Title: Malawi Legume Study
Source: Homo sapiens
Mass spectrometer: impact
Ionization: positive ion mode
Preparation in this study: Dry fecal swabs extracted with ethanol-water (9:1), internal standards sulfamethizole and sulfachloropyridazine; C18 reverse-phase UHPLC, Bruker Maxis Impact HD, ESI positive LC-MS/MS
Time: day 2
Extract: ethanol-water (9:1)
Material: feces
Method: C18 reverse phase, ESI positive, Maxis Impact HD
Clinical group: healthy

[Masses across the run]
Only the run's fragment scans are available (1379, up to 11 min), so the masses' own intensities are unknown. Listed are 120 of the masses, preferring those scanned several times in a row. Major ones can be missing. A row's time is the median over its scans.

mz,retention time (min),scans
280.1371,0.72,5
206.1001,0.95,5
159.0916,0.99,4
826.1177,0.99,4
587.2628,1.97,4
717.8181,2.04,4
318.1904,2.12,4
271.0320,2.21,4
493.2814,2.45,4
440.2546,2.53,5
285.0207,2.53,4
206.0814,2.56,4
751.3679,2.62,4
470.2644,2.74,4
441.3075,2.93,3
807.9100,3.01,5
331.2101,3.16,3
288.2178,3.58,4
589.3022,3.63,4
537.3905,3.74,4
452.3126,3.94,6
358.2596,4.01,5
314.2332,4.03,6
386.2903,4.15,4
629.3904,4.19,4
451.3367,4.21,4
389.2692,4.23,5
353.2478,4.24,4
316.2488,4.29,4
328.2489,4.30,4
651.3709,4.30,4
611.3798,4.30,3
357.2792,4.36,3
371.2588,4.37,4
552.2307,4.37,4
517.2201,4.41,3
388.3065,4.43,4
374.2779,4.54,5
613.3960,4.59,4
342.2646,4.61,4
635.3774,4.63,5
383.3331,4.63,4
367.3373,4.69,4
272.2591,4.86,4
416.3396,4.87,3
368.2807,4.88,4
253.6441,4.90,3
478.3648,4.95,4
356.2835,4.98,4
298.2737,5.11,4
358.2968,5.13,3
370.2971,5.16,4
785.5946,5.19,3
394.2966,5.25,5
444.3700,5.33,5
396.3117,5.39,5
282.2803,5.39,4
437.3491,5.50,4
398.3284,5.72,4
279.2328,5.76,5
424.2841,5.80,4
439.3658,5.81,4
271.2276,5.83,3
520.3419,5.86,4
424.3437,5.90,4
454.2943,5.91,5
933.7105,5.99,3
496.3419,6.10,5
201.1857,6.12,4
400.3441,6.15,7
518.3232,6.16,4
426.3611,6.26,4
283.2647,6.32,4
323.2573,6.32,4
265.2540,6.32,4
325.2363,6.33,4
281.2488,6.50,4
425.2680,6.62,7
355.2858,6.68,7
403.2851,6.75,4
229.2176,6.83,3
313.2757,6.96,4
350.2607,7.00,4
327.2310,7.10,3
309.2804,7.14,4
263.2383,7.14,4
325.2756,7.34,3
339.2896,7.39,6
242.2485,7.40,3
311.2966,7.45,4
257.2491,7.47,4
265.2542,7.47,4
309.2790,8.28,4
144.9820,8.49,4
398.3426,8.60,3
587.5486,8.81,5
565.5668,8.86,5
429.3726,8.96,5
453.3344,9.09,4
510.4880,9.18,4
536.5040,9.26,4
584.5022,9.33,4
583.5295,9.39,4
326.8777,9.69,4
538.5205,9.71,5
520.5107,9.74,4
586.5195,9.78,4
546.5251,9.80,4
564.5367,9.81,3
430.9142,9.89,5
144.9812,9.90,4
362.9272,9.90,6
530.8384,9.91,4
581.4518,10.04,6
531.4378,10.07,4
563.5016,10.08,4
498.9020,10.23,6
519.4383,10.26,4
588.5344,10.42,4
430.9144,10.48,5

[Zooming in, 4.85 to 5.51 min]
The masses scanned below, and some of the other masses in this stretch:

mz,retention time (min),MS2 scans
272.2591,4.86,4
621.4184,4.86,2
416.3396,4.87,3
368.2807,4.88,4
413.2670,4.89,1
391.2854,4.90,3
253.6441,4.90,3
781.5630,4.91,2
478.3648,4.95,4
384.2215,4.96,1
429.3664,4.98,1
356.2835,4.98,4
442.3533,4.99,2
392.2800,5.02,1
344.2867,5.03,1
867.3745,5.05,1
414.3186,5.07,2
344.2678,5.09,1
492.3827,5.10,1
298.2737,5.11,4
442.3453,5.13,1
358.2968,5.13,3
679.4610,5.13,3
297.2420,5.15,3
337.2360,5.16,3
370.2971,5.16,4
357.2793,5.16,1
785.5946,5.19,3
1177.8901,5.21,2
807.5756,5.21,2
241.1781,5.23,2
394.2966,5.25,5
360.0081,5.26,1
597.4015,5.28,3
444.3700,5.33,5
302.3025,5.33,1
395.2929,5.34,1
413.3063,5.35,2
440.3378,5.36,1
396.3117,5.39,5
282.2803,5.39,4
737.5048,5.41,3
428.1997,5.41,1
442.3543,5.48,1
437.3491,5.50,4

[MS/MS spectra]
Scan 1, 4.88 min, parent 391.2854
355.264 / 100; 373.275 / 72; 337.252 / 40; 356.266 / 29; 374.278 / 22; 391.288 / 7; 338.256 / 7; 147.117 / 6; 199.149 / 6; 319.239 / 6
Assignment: Composition C24H39O4+; not identified further. Estimated probability 1.00. Likely class: Steroids and steroid derivatives. May be an in-source fragment.
Peak assignments:
- 373.275 C24H37O3+ (H2O lost)
- 355.264 C24H35O2+ (2 H2O lost)
- 337.252 C24H33O+ (3 H2O lost)
- 319.239 C24H31+
- 199.149 C15H19+
- 147.117 C11H15+

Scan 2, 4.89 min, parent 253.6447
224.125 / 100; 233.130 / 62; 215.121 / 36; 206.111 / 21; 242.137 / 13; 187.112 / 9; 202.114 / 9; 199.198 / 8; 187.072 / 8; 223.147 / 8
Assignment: No formula scored well. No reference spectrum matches.

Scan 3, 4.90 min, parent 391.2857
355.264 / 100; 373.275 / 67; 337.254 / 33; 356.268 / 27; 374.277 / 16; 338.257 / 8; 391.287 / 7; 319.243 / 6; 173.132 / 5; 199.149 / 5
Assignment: Composition C24H39O4+; not identified further. Estimated probability 1.00. Likely class: Steroids and steroid derivatives. May be an in-source fragment.
Peak assignments:
- 391.287 precursor
- 373.275 C24H37O3+ (H2O lost)
- 355.264 C24H35O2+ (2 H2O lost)
- 337.254 C24H33O+ (3 H2O lost)
- 319.243 C24H31+
- 199.149 C15H19+
- 173.132 C13H17+

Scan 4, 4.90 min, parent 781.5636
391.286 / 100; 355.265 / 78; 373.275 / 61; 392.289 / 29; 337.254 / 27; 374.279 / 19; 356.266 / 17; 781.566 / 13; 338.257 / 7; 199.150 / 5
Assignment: Composition C48H77O8+; not identified further. Estimated probability 1.00. Likely class: Steroids and steroid derivatives.
Peak assignments:
- 781.566 precursor
- 391.286 C24H39O4+
- 373.275 C24H37O3+
- 355.265 C24H35O2+
- 337.254 C24H33O+
- 199.150 C15H19+

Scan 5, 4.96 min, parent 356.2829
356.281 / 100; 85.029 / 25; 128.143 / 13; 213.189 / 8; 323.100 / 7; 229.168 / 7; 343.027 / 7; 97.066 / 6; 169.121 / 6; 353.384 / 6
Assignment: Best ion formula, uncertain: C20H38NO4+. This scan alone may not settle the call.

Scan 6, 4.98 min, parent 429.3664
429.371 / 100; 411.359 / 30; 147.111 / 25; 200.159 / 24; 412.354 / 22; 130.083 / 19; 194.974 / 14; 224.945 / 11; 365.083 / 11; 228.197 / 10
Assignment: By mass alone: 147.111 C6H15N2O2+. No formula scored well. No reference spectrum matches.

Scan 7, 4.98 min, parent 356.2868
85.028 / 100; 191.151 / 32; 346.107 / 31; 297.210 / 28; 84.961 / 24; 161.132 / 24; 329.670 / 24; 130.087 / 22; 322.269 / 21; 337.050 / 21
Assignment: Losses from the precursor: C3H9N to 297.210. No formula scored well. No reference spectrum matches.

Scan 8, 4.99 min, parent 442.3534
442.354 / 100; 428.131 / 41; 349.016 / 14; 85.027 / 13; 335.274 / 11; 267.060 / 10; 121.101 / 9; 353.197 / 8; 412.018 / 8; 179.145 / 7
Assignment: No formula scored well. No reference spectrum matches.

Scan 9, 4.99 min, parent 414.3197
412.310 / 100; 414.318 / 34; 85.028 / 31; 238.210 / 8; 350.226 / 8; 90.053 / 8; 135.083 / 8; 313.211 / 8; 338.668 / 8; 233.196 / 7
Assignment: By mass alone: 90.053 C3H8NO2+. No formula scored well. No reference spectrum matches.

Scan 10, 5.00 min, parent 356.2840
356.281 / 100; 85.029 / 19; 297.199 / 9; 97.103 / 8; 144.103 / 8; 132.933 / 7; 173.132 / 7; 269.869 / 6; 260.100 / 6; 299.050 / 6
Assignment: Best ion formula, uncertain: C20H38NO4+. This scan alone may not settle the call.

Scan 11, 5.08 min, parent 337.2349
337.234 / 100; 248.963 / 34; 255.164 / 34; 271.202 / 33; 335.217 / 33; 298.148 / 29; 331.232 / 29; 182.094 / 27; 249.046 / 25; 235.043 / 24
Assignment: Best ion formula, uncertain: C20H33O4+. This scan alone may not settle the call.

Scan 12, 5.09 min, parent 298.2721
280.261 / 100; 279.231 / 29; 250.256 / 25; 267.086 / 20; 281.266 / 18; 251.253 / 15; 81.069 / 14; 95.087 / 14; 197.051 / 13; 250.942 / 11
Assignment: Best ion formula, uncertain: C18H36NO2+. Much of the strong signal is not assigned to this ion.

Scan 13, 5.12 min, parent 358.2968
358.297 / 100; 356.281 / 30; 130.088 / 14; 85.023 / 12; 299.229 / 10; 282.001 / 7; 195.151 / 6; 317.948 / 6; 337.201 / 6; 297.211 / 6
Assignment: Best ion formula, uncertain: C20H40NO4+. This scan alone may not settle the call.

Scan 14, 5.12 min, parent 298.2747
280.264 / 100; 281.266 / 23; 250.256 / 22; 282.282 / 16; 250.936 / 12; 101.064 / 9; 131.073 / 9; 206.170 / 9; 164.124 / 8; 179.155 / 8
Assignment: C18H36NO2+; most likely C18H35NO2 as [M+H]+. No structure assigned. Estimated probability 0.77.
Peak assignments:
- 280.264 C18H34NO+ (H2O lost)

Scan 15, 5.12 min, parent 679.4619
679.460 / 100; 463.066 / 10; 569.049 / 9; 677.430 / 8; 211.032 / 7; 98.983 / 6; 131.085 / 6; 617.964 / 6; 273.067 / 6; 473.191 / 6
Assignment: Best ion formula, uncertain: C33H68NaO12+. Another ion of the same compound would help confirm this.

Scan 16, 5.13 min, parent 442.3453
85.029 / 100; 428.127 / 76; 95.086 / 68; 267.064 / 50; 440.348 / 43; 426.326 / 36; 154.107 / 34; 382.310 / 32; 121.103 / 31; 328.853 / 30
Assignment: By mass alone: 95.086 C7H11+, 85.029 C4H5O2+. No formula scored well. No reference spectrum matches.

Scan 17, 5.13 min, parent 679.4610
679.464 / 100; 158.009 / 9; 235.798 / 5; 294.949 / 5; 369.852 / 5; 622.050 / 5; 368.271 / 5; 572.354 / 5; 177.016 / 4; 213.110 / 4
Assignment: Best ion formula, uncertain: C33H68NaO12+. Another ion of the same compound would help confirm this.

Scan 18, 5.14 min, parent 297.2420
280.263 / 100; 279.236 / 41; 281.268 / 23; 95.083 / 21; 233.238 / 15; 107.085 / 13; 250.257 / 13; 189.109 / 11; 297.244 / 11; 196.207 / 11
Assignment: Best ion formula, uncertain: C18H33O3+. This scan alone may not settle the call. Much of the strong signal is not assigned to this ion.

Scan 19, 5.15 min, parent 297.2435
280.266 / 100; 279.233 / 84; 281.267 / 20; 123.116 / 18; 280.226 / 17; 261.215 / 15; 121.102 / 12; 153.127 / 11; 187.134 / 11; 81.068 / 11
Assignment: Composition C18H33O3+; not identified further.

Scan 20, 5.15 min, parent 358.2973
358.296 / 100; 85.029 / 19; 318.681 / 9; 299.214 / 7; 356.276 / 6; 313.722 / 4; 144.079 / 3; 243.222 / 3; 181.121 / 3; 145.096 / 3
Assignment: Best ion formula, uncertain: C20H40NO4+. This scan alone may not settle the call.

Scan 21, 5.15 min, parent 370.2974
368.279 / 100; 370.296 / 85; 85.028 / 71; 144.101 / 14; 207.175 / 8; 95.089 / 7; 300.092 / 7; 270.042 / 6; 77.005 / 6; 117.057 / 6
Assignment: Best ion formula, uncertain: C21H40NO4+.

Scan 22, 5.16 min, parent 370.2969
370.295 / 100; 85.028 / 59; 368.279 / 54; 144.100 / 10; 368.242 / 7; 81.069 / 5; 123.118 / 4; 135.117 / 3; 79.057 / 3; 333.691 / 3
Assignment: CAR 14:1, C21H39NO4, [M+H]+; acylcarnitine by its class-specific fragments.
Peak assignments:
- 370.295 precursor
- 144.100 C7H14NO2+
- 135.117 C10H15+
- 123.118 C9H15+
- 85.028 C4H5O2+
- 81.069 C6H9+

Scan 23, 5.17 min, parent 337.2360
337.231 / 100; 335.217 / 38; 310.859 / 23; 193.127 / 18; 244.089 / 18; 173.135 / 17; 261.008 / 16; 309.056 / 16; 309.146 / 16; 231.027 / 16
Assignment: Best ion formula, uncertain: C20H33O4+. This scan alone may not settle the call.

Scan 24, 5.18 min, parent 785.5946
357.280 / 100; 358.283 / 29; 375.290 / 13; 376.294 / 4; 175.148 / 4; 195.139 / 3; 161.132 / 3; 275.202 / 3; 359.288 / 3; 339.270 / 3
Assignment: Composition C48H81O8+; not identified further. Estimated probability 1.00. Likely class: Steroids and steroid derivatives.
Peak assignments:
- 375.290 C24H39O3+
- 357.280 C24H37O2+

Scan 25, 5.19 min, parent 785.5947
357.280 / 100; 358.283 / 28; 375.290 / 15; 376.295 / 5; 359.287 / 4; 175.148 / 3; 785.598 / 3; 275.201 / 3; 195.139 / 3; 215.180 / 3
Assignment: Composition C48H81O8+; not identified further. Estimated probability 1.00. Likely class: Steroids and steroid derivatives.
Peak assignments:
- 785.598 precursor
- 375.290 C24H39O3+
- 357.280 C24H37O2+

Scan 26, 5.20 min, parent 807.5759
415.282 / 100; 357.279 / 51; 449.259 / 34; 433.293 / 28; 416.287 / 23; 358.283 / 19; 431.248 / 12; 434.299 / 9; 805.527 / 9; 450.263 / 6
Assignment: Composition C48H80NaO8+; not identified further. Estimated probability 1.00. Likely class: Steroids and steroid derivatives.
Peak assignments:
- 357.279 C24H37O2+

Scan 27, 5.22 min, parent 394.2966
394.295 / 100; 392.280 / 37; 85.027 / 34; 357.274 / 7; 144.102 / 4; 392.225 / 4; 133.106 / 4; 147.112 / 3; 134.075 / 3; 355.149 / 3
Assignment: Best ion formula, uncertain: C23H40NO4+.

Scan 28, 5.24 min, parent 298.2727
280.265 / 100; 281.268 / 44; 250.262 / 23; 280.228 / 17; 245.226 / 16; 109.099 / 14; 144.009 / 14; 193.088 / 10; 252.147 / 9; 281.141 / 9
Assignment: Best ion formula, uncertain: C18H36NO2+. Estimated probability 0.84.
Peak assignments:
- 280.265 C18H34NO+ (H2O lost)
- 245.226 C18H29+ (2 H2O + NH3 lost)
- 109.099 C8H13+

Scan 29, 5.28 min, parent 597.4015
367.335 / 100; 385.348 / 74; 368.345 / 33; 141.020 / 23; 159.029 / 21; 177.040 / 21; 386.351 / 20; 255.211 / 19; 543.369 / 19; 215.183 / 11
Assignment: C33H57O9+; most likely C33H56O9 as [M+H]+. No structure assigned. Estimated probability 0.94. Likely class: Steroids and steroid derivatives.
Peak assignments:
- 543.369 C33H51O6+ (3 H2O lost)
- 385.348 C27H45O+
- 367.335 C27H43+
- 255.211 C19H27+
- 177.040 C6H9O6+
- 159.029 C6H7O5+

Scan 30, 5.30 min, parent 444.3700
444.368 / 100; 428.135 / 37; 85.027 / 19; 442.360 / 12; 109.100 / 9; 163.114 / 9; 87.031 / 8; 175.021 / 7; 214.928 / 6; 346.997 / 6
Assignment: [M+H]+ of CAR 18:0;O, C25H49NO5 (rule-based lipid annotation).
Peak assignments:
- 444.368 precursor
- 109.100 C8H13+
- 85.027 C4H5O2+

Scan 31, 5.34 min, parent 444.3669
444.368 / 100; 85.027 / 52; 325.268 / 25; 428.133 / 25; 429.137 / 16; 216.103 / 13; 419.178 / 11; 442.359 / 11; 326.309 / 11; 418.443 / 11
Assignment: No formula scored well. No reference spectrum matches.

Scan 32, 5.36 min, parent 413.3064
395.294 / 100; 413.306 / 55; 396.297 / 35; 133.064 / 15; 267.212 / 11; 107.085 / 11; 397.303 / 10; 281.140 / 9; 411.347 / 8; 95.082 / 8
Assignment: Composition C27H41O3+; not identified further. Estimated probability 0.91.
Peak assignments:
- 413.306 precursor
- 395.294 C27H39O2+ (H2O lost)
- 267.212 C20H27+
- 133.064 C9H9O+
- 107.085 C8H11+

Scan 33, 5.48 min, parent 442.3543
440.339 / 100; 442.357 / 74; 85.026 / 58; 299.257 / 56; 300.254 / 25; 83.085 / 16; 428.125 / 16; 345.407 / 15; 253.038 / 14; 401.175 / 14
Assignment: By mass alone: 83.085 C6H11+. No formula scored well. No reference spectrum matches.

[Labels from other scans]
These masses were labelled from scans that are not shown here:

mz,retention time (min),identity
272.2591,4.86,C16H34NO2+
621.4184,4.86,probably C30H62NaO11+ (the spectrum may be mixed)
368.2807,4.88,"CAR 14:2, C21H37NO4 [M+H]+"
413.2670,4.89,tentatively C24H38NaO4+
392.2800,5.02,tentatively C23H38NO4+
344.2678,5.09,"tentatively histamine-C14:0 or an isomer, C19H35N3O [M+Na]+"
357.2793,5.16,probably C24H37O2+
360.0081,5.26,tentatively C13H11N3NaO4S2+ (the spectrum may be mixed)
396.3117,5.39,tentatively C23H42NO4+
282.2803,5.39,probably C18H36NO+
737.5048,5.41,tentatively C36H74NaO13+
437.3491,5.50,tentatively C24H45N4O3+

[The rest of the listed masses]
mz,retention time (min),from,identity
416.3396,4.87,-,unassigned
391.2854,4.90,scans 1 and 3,C24H39O4+
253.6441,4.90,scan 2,unassigned
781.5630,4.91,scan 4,C48H77O8+
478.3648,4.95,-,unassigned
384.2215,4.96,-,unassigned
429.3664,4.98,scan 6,unassigned
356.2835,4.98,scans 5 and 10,tentatively C20H38NO4+
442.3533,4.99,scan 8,unassigned
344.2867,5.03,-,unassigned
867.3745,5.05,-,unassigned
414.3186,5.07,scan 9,unassigned
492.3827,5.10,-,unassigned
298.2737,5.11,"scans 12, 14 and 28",probably C18H35NO2 [M+H]+
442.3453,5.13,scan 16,unassigned
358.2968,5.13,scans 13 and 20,tentatively C20H40NO4+
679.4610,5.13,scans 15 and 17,tentatively C33H68NaO12+
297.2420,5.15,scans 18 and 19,tentatively C18H33O3+ (the spectrum may be mixed)
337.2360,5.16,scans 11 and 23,tentatively C20H33O4+
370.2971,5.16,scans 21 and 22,"CAR 14:1, C21H39NO4 [M+H]+"
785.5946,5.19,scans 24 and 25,C48H81O8+
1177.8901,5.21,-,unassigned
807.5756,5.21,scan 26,C48H80NaO8+
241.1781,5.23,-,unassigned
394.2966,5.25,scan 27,tentatively C23H40NO4+
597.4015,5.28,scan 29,probably C33H56O9 [M+H]+
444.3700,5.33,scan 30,"CAR 18:0;O, C25H49NO5 [M+H]+"
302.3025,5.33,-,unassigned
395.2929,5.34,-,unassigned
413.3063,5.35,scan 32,C27H41O3+
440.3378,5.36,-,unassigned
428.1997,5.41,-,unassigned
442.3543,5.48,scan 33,unassigned